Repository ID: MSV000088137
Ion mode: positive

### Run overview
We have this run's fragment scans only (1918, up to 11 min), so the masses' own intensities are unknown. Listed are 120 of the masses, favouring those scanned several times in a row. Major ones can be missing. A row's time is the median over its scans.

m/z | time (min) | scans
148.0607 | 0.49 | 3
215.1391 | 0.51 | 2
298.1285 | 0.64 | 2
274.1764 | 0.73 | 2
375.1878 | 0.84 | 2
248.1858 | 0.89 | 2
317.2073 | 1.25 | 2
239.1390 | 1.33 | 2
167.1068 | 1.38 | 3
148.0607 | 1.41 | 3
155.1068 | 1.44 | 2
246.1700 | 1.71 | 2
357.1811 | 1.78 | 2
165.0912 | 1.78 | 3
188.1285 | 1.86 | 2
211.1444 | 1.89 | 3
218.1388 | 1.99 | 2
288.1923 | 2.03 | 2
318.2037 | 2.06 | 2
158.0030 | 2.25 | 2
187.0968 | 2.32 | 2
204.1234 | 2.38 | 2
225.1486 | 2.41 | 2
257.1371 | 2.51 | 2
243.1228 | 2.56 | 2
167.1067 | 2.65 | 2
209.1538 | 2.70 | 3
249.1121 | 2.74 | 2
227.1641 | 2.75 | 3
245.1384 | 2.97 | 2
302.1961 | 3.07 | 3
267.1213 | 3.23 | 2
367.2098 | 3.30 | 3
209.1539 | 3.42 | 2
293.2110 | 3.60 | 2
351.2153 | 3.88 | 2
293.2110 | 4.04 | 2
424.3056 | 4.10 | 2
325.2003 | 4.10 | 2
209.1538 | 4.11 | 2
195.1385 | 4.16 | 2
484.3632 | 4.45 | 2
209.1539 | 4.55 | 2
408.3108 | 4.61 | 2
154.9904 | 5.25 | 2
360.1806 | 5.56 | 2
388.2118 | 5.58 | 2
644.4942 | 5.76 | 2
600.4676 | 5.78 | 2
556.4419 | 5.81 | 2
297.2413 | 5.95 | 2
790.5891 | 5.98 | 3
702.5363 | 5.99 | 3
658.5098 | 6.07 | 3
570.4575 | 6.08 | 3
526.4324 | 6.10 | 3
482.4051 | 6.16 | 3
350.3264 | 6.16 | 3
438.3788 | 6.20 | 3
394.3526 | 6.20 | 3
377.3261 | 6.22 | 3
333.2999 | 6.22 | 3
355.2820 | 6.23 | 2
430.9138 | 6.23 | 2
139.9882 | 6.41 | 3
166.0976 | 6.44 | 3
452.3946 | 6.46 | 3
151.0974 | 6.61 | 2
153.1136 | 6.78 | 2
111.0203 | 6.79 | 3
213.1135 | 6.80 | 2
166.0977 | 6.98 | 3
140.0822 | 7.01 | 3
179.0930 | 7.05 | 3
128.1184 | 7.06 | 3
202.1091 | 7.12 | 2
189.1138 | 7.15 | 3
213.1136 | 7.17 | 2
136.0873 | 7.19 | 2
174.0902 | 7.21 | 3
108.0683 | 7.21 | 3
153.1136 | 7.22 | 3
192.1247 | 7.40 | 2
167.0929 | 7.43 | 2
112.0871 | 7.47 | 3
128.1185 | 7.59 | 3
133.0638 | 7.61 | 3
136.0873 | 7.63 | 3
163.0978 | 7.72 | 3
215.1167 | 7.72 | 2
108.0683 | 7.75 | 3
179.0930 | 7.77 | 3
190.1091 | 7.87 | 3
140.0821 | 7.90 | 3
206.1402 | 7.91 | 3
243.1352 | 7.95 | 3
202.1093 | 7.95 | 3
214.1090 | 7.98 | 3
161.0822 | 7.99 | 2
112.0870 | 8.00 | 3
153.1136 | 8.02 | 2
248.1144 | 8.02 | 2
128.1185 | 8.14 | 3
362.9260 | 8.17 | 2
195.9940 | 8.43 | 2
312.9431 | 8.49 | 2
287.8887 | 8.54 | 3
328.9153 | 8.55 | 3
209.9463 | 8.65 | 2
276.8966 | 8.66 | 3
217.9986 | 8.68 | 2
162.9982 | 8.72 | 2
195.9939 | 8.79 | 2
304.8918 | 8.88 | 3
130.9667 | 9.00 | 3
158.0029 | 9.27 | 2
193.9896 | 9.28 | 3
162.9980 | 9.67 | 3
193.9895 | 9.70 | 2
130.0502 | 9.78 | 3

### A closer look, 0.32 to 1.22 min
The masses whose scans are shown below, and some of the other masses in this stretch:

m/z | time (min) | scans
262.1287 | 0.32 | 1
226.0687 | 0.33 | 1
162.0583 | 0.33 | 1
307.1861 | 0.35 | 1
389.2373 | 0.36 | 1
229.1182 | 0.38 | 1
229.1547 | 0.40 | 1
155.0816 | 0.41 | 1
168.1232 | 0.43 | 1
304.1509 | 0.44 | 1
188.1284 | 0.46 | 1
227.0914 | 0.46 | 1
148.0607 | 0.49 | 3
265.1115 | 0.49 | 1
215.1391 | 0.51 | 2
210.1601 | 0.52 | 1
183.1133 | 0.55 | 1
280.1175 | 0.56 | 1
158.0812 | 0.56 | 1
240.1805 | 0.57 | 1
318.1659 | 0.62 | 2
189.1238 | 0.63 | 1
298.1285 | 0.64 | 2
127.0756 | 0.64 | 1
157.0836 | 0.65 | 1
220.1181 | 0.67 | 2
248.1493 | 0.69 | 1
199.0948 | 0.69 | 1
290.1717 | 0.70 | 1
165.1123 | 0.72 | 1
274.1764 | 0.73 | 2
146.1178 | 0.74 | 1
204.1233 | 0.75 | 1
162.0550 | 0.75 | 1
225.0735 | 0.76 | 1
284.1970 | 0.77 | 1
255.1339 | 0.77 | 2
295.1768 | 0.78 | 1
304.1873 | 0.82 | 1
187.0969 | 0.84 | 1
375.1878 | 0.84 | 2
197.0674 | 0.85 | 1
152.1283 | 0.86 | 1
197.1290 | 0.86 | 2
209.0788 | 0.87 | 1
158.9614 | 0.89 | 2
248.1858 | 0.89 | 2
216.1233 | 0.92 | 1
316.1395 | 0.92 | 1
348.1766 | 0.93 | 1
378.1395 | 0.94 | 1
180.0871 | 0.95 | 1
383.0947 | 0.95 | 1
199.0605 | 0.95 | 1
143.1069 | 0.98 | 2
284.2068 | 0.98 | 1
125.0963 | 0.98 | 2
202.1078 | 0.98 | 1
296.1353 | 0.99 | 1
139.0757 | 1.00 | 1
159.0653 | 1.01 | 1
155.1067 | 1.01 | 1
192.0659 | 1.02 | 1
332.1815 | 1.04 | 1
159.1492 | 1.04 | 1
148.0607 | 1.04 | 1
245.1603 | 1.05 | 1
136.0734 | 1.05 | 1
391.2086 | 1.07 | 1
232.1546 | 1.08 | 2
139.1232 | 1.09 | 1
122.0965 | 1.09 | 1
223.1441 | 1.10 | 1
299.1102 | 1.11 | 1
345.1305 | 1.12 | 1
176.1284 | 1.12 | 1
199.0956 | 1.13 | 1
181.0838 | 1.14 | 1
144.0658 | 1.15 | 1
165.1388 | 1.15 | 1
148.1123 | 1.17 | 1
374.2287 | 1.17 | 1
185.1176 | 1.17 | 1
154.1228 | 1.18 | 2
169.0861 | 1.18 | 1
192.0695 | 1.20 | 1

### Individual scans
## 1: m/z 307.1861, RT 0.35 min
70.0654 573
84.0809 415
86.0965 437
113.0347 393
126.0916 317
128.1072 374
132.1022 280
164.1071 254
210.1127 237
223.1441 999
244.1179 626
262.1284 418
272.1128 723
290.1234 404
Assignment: Likely formula C13H26N2O6 ([M+H]+, ion C13H27N2O6+). A better scan would help confirm this.
Candidates for C13H26N2O6 [M+H]+, with the chance of each: CC(=O)NCCCCCNCC(=O)C(O)C(O)C(O)CO (in silico), p=18%; not listed, p=82%
Peaks: m/z 70.0654 C4H8N+; m/z 84.0809 C5H10N+; m/z 86.0965 C5H12N+; m/z 113.0347 C4H5N2O2+; m/z 126.0916 C7H12NO+ (C6H15NO5 lost); m/z 128.1072 C7H14NO+ (C6H13NO5 lost); m/z 132.1022 C6H14NO2+ (C7H13NO4 lost); m/z 164.1071 C10H14NO+; m/z 210.1127 C11H16NO3+; m/z 223.1441 C12H19N2O2+; m/z 244.1179 C11H18NO5+; m/z 262.1284 C11H20NO6+ (C2H7N lost)

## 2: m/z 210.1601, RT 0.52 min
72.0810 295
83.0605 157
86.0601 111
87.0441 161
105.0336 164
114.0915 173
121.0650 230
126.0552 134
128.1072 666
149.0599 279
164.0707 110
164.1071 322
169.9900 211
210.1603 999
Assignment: Best ion formula, uncertain: C11H20N3O+.
Peaks: m/z 72.0810 C4H10N+ (C7H10N2O lost); m/z 83.0605 C4H7N2+ (C7H13NO lost); m/z 86.0601 C4H8NO+ (C7H12N2 lost); m/z 105.0336 C7H5O+; m/z 114.0915 C6H12NO+ (C5H8N2 lost); m/z 121.0650 C8H9O+ (C3H11N3 lost); m/z 128.1072 C7H14NO+ (C4H6N2 lost); m/z 164.1071 C10H14NO+ (CH6N2 lost); m/z 210.1603 precursor

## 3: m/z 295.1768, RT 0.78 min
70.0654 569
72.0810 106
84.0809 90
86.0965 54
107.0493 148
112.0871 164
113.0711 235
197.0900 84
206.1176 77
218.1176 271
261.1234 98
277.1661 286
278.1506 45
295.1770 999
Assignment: Best ion formula, uncertain: C14H23N4O3+. This spectrum alone may not be enough to confirm it.
Peaks: m/z 70.0654 C4H8N+; m/z 72.0810 C4H10N+; m/z 84.0809 C5H10N+; m/z 86.0965 C5H12N+; m/z 107.0493 C7H7O+ (C7H16N4O2 lost); m/z 112.0871 C5H10N3+ (C9H13NO3 lost); m/z 113.0711 C5H9N2O+ (C9H14N2O2 lost); m/z 206.1176 C12H16NO2+ (C2H7N3O lost); m/z 218.1176 C13H16NO2+ (CH7N3O lost); m/z 277.1661 C14H21N4O2+ (H2O lost); m/z 278.1506 C14H20N3O3+ (NH3 lost); m/z 295.1770 precursor

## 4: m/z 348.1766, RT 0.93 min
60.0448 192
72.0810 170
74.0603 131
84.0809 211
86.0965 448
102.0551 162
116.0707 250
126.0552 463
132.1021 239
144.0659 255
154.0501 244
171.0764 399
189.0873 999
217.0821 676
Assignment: Likely formula C14H25N3O7 ([M+H]+, ion C14H26N3O7+).
Candidates for C14H25N3O7 [M+H]+, with the chance of each: Ser-Glu-Leu, CC(C)CC(NC(=O)C(CCC(=O)O)NC(=O)C(N)CO)C(=O)O, p=24%; Ser-Glu-Ile, CCC(C)C(NC(=O)C(CCC(=O)O)NC(=O)C(N)CO)C(=O)O, p=7%; not listed, p=69%
Peaks: m/z 60.0448 C2H6NO+; m/z 72.0810 C4H10N+; m/z 74.0603 C3H8NO+; m/z 84.0809 C5H10N+; m/z 86.0965 C5H12N+; m/z 102.0551 C4H8NO2+; m/z 116.0707 C5H10NO2+; m/z 126.0552 C6H8NO2+; m/z 132.1021 C6H14NO2+; m/z 144.0659 C6H10NO3+; m/z 154.0501 C7H8NO3+ (C7H18N2O4 lost); m/z 171.0764 C7H11N2O3+ (C7H15NO4 lost); m/z 189.0873 C7H13N2O4+ (C7H13NO3 lost); m/z 217.0821 C8H13N2O5+ (C6H13NO2 lost)

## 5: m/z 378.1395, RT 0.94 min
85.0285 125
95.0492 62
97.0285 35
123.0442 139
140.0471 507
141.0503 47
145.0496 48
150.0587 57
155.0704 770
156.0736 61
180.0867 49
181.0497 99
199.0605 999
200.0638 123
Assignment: [M+NH4]+ of C15H20O10: Glucosyringic acid, COc1cc(C(=O)O)cc(OC)c1OC1OC(CO)C(O)C(O)C1O, or an isomer much like it.
Candidates for C15H20O10 [M+NH4]+, with the chance of each: Glucosyringic acid, COc1cc(C(=O)O)cc(OC)c1OC1OC(CO)C(O)C(O)C1O, p=40%; Benzoic acid + 1O, 2MeO, O-Hex, COc1cc(C(=O)OC2OC(CO)C(O)C(O)C2O)cc(OC)c1O, p=12%; not listed, p=48%
Peaks: m/z 85.0285 C4H5O2+; m/z 95.0492 C6H7O+; m/z 123.0442 C7H7O2+; m/z 140.0471 C7H8O3+•; m/z 145.0496 C6H9O4+; m/z 155.0704 C8H11O3+; m/z 180.0867 C6H14NO5+ (C9H10O5 lost); m/z 181.0497 C9H9O4+ (C6H15NO6 lost); m/z 199.0605 C9H11O5+ (C6H13NO5 lost)

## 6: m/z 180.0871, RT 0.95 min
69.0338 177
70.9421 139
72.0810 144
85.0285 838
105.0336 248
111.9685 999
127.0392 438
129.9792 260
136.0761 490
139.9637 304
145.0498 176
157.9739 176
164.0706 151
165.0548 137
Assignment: Likely formula C6H10O5 ([M+NH4]+, ion C6H14NO5+). Some main peaks are unassigned, so the spectrum may be mixed.

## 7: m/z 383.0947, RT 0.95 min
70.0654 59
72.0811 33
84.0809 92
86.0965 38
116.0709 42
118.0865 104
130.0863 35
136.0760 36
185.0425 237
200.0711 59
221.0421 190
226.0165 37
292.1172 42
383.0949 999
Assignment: Comes out with scan 5, and the two masses fit one molecule, C15H20O10, as [M+NH4]+ there and [M+Na]+ here. From this scan alone: Precursor loses C6H10O5 to 221.0421. Fragments with one fitting formula: 136.0760 C8H10NO+, 130.0863 C6H12NO2+, 118.0865 C5H12NO2+, 116.0709 C5H10NO2+, 86.0965 C5H12N+, 84.0809 C5H10N+, 72.0811 C4H10N+, 70.0654 C4H8N+. Commonly read as 136.0760 (tyrosine immonium), 86.0965 (leucine or isoleucine immonium), 84.0809 (lysine or pipecolate immonium), though other structures fit. No confident formula. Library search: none.

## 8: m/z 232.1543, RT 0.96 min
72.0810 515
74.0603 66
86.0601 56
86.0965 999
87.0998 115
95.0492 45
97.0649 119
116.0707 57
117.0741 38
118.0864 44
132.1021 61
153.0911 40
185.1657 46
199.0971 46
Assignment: Ion formula C11H22NO4+; adduct and structure open.
Peaks: m/z 72.0810 C4H10N+ (C7H12O4 lost); m/z 74.0603 C3H8NO+ (C8H14O3 lost); m/z 86.0601 C4H8NO+ (C7H14O3 lost); m/z 86.0965 C5H12N+ (C6H10O4 lost); m/z 95.0492 C6H7O+; m/z 97.0649 C6H9O+ (C5H13NO3 lost); m/z 116.0707 C5H10NO2+ (C6H12O2 lost); m/z 118.0864 C5H12NO2+ (C6H10O2 lost); m/z 132.1021 C6H14NO2+ (C5H8O2 lost)

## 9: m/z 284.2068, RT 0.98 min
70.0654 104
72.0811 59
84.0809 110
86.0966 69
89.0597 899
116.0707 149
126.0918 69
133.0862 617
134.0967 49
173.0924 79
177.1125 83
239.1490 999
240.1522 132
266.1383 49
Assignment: Tentatively 3,6,9,12,15-Pentaoxaheptadecan-1-ol, CCOCCOCCOCCOCCOCCO (C12H26O6, [M+NH4]+).
Candidates for C12H26O6 [M+NH4]+, with the chance of each: 3,6,9,12,15-Pentaoxaheptadecan-1-ol, CCOCCOCCOCCOCCOCCO, p=52%; not listed, p=48%
Peaks: m/z 89.0597 C4H9O2+; m/z 133.0862 C6H13O3+; m/z 239.1490 C10H23O6+ (C2H7N lost)

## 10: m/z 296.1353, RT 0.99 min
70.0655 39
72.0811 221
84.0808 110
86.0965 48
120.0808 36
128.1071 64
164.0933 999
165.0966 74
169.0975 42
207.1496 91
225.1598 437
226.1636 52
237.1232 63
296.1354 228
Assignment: Tentatively n6-ethyladenosine, CCNc1ncnc2c1ncn2C1OC(CO)C(O)C1O (C12H17N5O4, [M+H]+).
Candidates for C12H17N5O4 [M+H]+, with the chance of each: n6-ethyladenosine, CCNc1ncnc2c1ncn2C1OC(CO)C(O)C1O, p=52%; N6,N6-Dimethyladenosine, CN(C)c1ncnc2c1ncn2C1OC(CO)C(O)C1O, p=11%; not listed, p=37%
Peaks: m/z 72.0811 C4H10N+; m/z 84.0808 C5H10N+; m/z 86.0965 C5H12N+; m/z 128.1071 C7H14NO+ (C5H4N4O3 lost); m/z 164.0933 C7H10N5+ (C5H8O4 lost); m/z 169.0975 C8H13N2O2+ (C4H5N3O2 lost); m/z 296.1354 precursor

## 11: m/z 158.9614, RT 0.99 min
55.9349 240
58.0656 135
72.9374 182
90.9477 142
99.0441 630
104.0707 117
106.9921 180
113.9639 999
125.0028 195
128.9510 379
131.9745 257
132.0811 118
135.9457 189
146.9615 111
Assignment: Reads as salt cluster ion.

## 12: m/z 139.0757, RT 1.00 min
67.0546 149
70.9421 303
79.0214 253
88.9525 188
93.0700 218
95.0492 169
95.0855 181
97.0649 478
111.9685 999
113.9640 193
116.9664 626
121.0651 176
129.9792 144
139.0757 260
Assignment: Best ion formula, uncertain: C8H11O2+. This ion alone may not settle the call. Some main peaks are unassigned, so the spectrum may be mixed.

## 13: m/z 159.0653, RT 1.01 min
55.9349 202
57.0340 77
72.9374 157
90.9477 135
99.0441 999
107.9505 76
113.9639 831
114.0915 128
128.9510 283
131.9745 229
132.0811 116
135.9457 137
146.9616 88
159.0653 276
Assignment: Best ion formula, uncertain: C7H11O4+. Some main peaks are unassigned, so the spectrum may be mixed.

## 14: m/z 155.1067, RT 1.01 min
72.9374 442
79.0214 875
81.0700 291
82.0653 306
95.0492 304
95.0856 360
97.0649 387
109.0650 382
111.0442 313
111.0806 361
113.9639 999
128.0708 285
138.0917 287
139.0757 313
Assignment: Precursor loses C2H6O to 109.0650, C2H4O2 to 95.0856. Fragments with one fitting formula: 139.0757 C8H11O2+, 111.0806 C7H11O+, 111.0442 C6H7O2+, 109.0650 C7H9O+, 97.0649 C6H9O+, 95.0856 C7H11+, 95.0492 C6H7O+, 82.0653 C5H8N+, 81.0700 C6H9+. No confident formula. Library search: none.

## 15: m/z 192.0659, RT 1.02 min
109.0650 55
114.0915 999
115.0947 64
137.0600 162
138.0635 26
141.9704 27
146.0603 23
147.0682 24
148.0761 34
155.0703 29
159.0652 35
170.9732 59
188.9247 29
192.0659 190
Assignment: Best ion formula, uncertain: C10H10NO3+. A better scan would help confirm this. Some main peaks are unassigned, so the spectrum may be mixed.

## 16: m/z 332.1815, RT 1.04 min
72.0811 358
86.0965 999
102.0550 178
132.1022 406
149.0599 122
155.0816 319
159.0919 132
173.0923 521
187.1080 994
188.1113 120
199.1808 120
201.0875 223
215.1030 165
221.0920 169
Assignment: Tentatively Asp-Val-Val, CC(C)C(NC(=O)C(NC(=O)C(N)CC(=O)O)C(C)C)C(=O)O or a related isomer (C14H25N3O6, [M+H]+). Likely class: Polypeptides.
Peaks: m/z 72.0811 C4H10N+; m/z 86.0965 C5H12N+; m/z 102.0550 C4H8NO2+; m/z 132.1022 C6H14NO2+; m/z 149.0599 C9H9O2+; m/z 155.0816 C7H11N2O2+ (C7H15NO4 lost); m/z 159.0919 C10H11N2+; m/z 173.0923 C7H13N2O3+ (C7H13NO3 lost); m/z 187.1080 C8H15N2O3+ (C6H11NO3 lost); m/z 199.1808 C11H23N2O+ (C3H3NO5 lost); m/z 201.0875 C8H13N2O4+ (C6H13NO2 lost); m/z 215.1030 C9H15N2O4+ (C5H11NO2 lost); m/z 221.0920 C11H13N2O3+

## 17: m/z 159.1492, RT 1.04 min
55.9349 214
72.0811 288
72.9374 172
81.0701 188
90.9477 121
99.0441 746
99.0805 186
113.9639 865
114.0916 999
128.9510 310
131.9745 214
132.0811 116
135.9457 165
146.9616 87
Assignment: Likely formula C8H18N2O ([M+H]+, ion C8H19N2O+). Some main peaks are unassigned, so the spectrum may be mixed.

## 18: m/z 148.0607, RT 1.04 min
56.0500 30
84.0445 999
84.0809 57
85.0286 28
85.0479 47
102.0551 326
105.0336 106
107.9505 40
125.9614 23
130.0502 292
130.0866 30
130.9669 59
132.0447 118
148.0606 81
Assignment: [M+H]+ of C5H9NO4: glutamic acid, NC(CCC(=O)O)C(=O)O. Likely class: Carboxylic acids and derivatives.
Candidates for C5H9NO4 [M+H]+, with the chance of each: glutamic acid, NC(CCC(=O)O)C(=O)O, p=92%; not listed, p=8%
Peaks: m/z 84.0445 C4H6NO+ (CH2O2 + H2O lost); m/z 102.0551 C4H8NO2+ (CH2O2 lost); m/z 130.0502 C5H8NO3+ (H2O lost); m/z 148.0606 precursor

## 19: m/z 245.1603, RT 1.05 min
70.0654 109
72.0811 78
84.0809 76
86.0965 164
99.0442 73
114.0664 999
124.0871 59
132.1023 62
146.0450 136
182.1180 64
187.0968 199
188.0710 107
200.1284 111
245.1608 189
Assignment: Best ion formula, uncertain: C10H21N4O3+. A better scan would help confirm this.
Peaks: m/z 70.0654 C4H8N+ (C6H13N3O3 lost); m/z 72.0811 C4H10N+ (C6H11N3O3 lost); m/z 84.0809 C5H10N+ (C5H11N3O3 lost); m/z 86.0965 C5H12N+ (C5H9N3O3 lost); m/z 99.0442 C5H7O2+ (C5H14N4O lost); m/z 114.0664 C4H8N3O+ (C6H13NO2 lost); m/z 124.0871 C6H10N3+ (C4H11NO3 lost); m/z 132.1023 C6H14NO2+ (C4H7N3O lost); m/z 245.1608 precursor

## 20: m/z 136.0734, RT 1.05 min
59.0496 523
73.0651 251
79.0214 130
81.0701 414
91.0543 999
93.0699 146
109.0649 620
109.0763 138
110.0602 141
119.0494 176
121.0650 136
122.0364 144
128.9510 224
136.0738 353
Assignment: Best ion formula, uncertain: C8H10NO+.
Peaks: m/z 59.0496 C3H7O+ (C5H3N lost); m/z 81.0701 C6H9+ (C2HNO lost); m/z 91.0543 C7H7+ (CH3NO lost); m/z 93.0699 C7H9+ (HNCO lost); m/z 109.0649 C7H9O+ (HCN lost); m/z 110.0602 C6H8NO+ (C2H2 lost); m/z 119.0494 C8H7O+ (NH3 lost)

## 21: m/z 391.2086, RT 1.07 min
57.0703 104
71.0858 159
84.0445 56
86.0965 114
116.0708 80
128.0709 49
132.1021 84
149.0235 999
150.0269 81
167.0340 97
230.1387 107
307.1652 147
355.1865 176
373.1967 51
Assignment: Fragments with one fitting formula: 132.1021 C6H14NO2+, 116.0708 C5H10NO2+, 86.0965 C5H12N+, 84.0445 C4H6NO+, 71.0858 C5H11+, 57.0703 C4H9+. No confident formula. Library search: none.

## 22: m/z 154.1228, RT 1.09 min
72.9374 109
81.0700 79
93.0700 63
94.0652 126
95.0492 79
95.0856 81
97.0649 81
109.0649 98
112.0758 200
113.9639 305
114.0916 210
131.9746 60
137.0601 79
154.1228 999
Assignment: Best ion formula, uncertain: C9H16NO+.
Peaks: m/z 81.0700 C6H9+ (C3H7NO lost); m/z 93.0700 C7H9+ (C2H7NO lost); m/z 94.0652 C6H8N+ (C3H8O lost); m/z 95.0492 C6H7O+ (C3H9N lost); m/z 95.0856 C7H11+ (C2H5NO lost); m/z 97.0649 C6H9O+ (C3H7N lost); m/z 109.0649 C7H9O+ (C2H7N lost); m/z 112.0758 C6H10NO+ (C3H6 lost); m/z 114.0916 C6H12NO+ (C3H4 lost); m/z 154.1228 precursor

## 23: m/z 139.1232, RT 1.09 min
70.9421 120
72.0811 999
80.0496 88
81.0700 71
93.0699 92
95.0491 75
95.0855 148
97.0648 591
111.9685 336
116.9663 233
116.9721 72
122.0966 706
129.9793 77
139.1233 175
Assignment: Likely formula C8H14N2 ([M+H]+, ion C8H15N2+).
Candidates for C8H14N2 [M+H]+, with the chance of each: 4-pyrrol-1-ylbutan-1-amine, NCCCCn1cccc1, p=41%; not listed, p=59%
Peaks: m/z 72.0811 C4H10N+ (C4H5N lost); m/z 80.0496 C5H6N+ (C3H9N lost); m/z 81.0700 C6H9+ (C2H6N2 lost); m/z 93.0699 C7H9+ (CH6N2 lost); m/z 95.0855 C7H11+ (CH4N2 lost); m/z 122.0966 C8H12N+ (NH3 lost); m/z 139.1233 precursor

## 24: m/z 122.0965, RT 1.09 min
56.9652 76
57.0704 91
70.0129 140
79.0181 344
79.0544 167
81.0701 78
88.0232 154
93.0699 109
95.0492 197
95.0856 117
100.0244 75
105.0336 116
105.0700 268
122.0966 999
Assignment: Elutes with scan 23, and the two masses fit one molecule, C8H14N2, as [M+H]+ there and [M+H-NH3]+ here. The ion is then C8H12N+.

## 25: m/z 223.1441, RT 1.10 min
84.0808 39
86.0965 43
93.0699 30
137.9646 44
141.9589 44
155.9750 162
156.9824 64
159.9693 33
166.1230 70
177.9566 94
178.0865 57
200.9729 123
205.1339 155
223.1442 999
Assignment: Best ion formula, uncertain: C12H19N2O2+. This spectrum alone may not be enough to confirm it.

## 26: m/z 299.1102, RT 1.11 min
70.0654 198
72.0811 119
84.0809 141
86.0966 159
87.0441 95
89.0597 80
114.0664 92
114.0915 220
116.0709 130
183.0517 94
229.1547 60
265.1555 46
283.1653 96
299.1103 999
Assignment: Fragments with one fitting formula: 116.0709 C5H10NO2+, 114.0915 C6H12NO+, 114.0664 C4H8N3O+, 89.0597 C4H9O2+, 87.0441 C4H7O2+, 86.0966 C5H12N+, 84.0809 C5H10N+, 72.0811 C4H10N+, 70.0654 C4H8N+. Commonly read as 89.0597 (polyethylene glycol unit), 86.0966 (leucine or isoleucine immonium), 84.0809 (lysine or pipecolate immonium), though other structures fit. Candidate ion formulas, none certain: C10H15N6O5+ 0.18. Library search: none.

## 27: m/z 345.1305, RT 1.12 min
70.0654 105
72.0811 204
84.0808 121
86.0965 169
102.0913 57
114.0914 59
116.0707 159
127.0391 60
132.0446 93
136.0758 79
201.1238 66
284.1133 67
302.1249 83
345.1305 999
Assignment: Precursor loses HNCO to 302.1249. Fragments with one fitting formula: 136.0758 C8H10NO+, 127.0391 C6H7O3+, 116.0707 C5H10NO2+, 114.0914 C6H12NO+, 102.0913 C5H12NO+, 86.0965 C5H12N+, 84.0808 C5H10N+, 72.0811 C4H10N+, 70.0654 C4H8N+. Commonly read as 136.0758 (tyrosine immonium), 86.0965 (leucine or isoleucine immonium), 84.0808 (lysine or pipecolate immonium), though other structures fit. Candidate ion formulas, none certain: C15H25N2O3S2+ 0.10. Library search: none.

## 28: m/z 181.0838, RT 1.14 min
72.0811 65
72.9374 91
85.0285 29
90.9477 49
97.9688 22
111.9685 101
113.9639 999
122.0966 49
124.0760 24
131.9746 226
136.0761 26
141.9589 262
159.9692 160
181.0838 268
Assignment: Ion formula C8H14NaO3+; adduct and structure open. This ion alone may not settle the call. Some main peaks are unassigned, so the spectrum may be mixed.

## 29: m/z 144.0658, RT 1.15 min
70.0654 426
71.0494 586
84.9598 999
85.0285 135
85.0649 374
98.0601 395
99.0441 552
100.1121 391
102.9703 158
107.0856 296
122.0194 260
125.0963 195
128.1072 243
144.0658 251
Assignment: Best ion formula, uncertain: C6H10NO3+. This ion alone may not settle the call.
Peaks: m/z 71.0494 C4H7O+ (C2H3NO2 lost); m/z 85.0285 C4H5O2+ (C2H5NO lost); m/z 85.0649 C5H9O+ (CHNO2 lost); m/z 99.0441 C5H7O2+ (CH3NO lost); m/z 144.0658 precursor

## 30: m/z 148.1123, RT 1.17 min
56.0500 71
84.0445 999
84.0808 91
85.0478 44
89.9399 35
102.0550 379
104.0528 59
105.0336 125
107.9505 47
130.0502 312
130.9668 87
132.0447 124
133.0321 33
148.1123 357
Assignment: Best ion formula, uncertain: C10H14N+. This spectrum alone may not be enough to confirm it. Some main peaks are unassigned, so the spectrum may be mixed.

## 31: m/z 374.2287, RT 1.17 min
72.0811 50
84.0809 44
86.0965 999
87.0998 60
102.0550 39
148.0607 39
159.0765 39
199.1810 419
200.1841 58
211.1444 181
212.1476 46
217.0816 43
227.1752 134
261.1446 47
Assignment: Likely formula C17H31N3O6 ([M+H]+, ion C17H32N3O6+).
Candidates for C17H31N3O6 [M+H]+, with the chance of each: Leu-Leu-Glu, CC(C)CC(N)C(=O)NC(CC(C)C)C(=O)NC(CCC(=O)O)C(=O)O, p=11%; Ile-Leu-Glu, CCC(C)C(N)C(=O)NC(CC(C)C)C(=O)NC(CCC(=O)O)C(=O)O, p=6%; Ile-Ile-Glu, CCC(C)C(N)C(=O)NC(C(=O)NC(CCC(=O)O)C(=O)O)C(C)CC, p=4%; not listed, p=79%
Peaks: m/z 72.0811 C4H10N+; m/z 84.0809 C5H10N+; m/z 86.0965 C5H12N+; m/z 199.1810 C11H23N2O+ (C6H9NO5 lost); m/z 211.1444 C11H19N2O2+ (C6H13NO4 lost); m/z 217.0816 C8H13N2O5+ (C9H19NO lost); m/z 227.1752 C12H23N2O2+ (C5H9NO4 lost); m/z 261.1446 C11H21N2O5+ (C6H11NO lost)

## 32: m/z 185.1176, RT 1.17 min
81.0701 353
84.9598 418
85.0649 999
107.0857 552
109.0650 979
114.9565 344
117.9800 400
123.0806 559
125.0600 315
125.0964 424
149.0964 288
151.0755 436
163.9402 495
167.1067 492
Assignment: Precursor loses H2O to 167.1067, 2 H2O to 149.0964, C2H4O2 to 125.0964. Fragments with one fitting formula: 125.0964 C8H13O+, 125.0600 C7H9O2+, 123.0806 C8H11O+, 109.0650 C7H9O+, 107.0857 C8H11+, 85.0649 C5H9O+, 81.0701 C6H9+. No confident formula. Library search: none.

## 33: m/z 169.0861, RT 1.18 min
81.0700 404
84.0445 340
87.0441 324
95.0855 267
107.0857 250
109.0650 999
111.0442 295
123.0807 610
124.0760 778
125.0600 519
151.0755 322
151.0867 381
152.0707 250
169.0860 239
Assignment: Precursor loses H2O to 151.0755, CH2O2 to 123.0807, C2H4O2 to 109.0650, C2H2O3 to 95.0855. Fragments with one fitting formula: 125.0600 C7H9O2+, 124.0760 C7H10NO+, 123.0807 C8H11O+, 111.0442 C6H7O2+, 109.0650 C7H9O+, 107.0857 C8H11+, 95.0855 C7H11+, 87.0441 C4H7O2+, 81.0700 C6H9+. No confident formula. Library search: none.

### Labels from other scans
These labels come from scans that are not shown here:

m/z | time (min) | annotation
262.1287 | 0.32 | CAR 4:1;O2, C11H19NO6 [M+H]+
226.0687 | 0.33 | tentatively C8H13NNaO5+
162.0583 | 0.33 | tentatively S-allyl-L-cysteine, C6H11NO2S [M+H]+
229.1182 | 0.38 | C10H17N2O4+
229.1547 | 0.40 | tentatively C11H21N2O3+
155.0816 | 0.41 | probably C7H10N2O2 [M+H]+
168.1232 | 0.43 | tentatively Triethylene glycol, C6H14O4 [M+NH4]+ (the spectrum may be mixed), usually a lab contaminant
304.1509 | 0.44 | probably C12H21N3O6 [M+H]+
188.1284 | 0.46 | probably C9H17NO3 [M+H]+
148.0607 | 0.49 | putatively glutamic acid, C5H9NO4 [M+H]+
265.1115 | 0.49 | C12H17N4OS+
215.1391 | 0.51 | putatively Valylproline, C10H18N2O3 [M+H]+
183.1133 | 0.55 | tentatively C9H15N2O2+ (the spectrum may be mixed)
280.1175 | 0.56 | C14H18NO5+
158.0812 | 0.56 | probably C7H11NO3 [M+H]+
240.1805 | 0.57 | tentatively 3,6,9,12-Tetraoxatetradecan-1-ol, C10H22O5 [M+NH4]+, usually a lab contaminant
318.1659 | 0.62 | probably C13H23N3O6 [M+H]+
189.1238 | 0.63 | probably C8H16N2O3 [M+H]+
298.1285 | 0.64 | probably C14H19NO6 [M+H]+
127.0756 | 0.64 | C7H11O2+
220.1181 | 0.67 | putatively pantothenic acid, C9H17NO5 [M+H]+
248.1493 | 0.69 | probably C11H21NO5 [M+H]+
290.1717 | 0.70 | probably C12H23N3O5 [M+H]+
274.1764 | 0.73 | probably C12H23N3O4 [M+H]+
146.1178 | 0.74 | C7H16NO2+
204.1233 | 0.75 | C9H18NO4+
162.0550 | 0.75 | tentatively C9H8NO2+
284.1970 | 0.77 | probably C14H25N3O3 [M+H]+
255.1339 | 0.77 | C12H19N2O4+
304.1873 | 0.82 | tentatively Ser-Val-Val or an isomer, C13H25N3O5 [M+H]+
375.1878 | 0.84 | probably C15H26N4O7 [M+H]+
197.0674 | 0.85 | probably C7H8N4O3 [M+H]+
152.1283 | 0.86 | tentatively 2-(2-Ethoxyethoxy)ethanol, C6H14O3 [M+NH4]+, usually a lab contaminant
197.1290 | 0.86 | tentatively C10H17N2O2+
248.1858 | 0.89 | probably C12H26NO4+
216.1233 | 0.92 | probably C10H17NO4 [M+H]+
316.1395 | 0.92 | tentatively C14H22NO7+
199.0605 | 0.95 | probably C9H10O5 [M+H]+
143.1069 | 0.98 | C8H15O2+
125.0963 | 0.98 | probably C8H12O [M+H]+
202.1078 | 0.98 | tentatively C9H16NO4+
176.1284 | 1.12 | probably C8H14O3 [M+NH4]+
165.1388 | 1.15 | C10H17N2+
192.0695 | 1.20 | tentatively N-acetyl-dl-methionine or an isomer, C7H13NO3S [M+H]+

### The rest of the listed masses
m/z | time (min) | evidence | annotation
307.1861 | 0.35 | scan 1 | probably C13H26N2O6 [M+H]+
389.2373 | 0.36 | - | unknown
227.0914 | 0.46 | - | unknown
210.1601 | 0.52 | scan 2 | tentatively C11H20N3O+
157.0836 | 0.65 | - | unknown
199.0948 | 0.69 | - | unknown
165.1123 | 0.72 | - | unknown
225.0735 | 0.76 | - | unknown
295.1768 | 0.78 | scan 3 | tentatively C14H23N4O3+
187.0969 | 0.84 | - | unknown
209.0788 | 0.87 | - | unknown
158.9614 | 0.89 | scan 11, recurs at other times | probably a salt cluster ion (perhaps background, or a peak's tail)
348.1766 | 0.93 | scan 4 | probably C14H25N3O7 [M+H]+
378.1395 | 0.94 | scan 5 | Glucosyringic acid or an isomer, C15H20O10 [M+NH4]+
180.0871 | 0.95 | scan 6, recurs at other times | probably C6H10O5 [M+NH4]+ (the spectrum may be mixed) (perhaps background, or a peak's tail)
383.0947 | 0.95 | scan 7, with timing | probably [M+Na]+ of the molecule that gives 378.1395 (Glucosyringic acid or an isomer)
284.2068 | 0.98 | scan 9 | tentatively 3,6,9,12,15-Pentaoxaheptadecan-1-ol, C12H26O6 [M+NH4]+, usually a lab contaminant
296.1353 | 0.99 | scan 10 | tentatively n6-ethyladenosine, C12H17N5O4 [M+H]+
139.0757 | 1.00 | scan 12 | tentatively C8H11O2+ (the spectrum may be mixed)
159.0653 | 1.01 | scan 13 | tentatively C7H11O4+ (the spectrum may be mixed)
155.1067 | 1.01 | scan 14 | unknown
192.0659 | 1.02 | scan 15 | tentatively C10H10NO3+ (the spectrum may be mixed)
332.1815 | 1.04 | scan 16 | tentatively Asp-Val-Val or an isomer, C14H25N3O6 [M+H]+
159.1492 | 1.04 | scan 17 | probably C8H18N2O [M+H]+ (the spectrum may be mixed)
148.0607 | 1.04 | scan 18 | glutamic acid, C5H9NO4 [M+H]+
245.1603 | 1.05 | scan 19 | tentatively C10H21N4O3+
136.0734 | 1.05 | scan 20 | tentatively C8H10NO+
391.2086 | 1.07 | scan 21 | unknown
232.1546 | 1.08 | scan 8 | C11H22NO4+
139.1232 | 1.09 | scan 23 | probably C8H14N2 [M+H]+
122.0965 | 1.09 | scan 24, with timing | probably [M+H-NH3]+ of the molecule that gives 139.1232 (C8H14N2)
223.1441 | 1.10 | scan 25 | tentatively C12H19N2O2+
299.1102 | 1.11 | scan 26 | unknown
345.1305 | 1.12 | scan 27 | unknown
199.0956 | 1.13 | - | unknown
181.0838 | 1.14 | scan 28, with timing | probably [M+Na]+ of the molecule that gives 176.1284 (C8H14O3)
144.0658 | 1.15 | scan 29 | tentatively C6H10NO3+
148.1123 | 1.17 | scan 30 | tentatively C10H14N+ (the spectrum may be mixed)
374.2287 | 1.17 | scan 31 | probably C17H31N3O6 [M+H]+
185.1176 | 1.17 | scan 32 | unknown
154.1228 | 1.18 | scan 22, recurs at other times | tentatively C9H16NO+ (perhaps background, or a peak's tail)
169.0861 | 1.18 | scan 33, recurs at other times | unknown (perhaps background, or a peak's tail)

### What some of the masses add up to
- At 0.94 min, 2 masses probably come from one molecule, Glucosyringic acid or an isomer (C15H20O10): 378.1395 [M+NH4]+ and 383.0947 [M+Na]+.
- At 1.09 min, 2 masses probably come from one molecule, C8H14N2: 139.1232 [M+H]+ and 122.0965 [M+H-NH3]+.
- At 1.12 min, 2 masses probably come from one molecule, C8H14O3: 176.1284 [M+NH4]+ and 181.0838 [M+Na]+.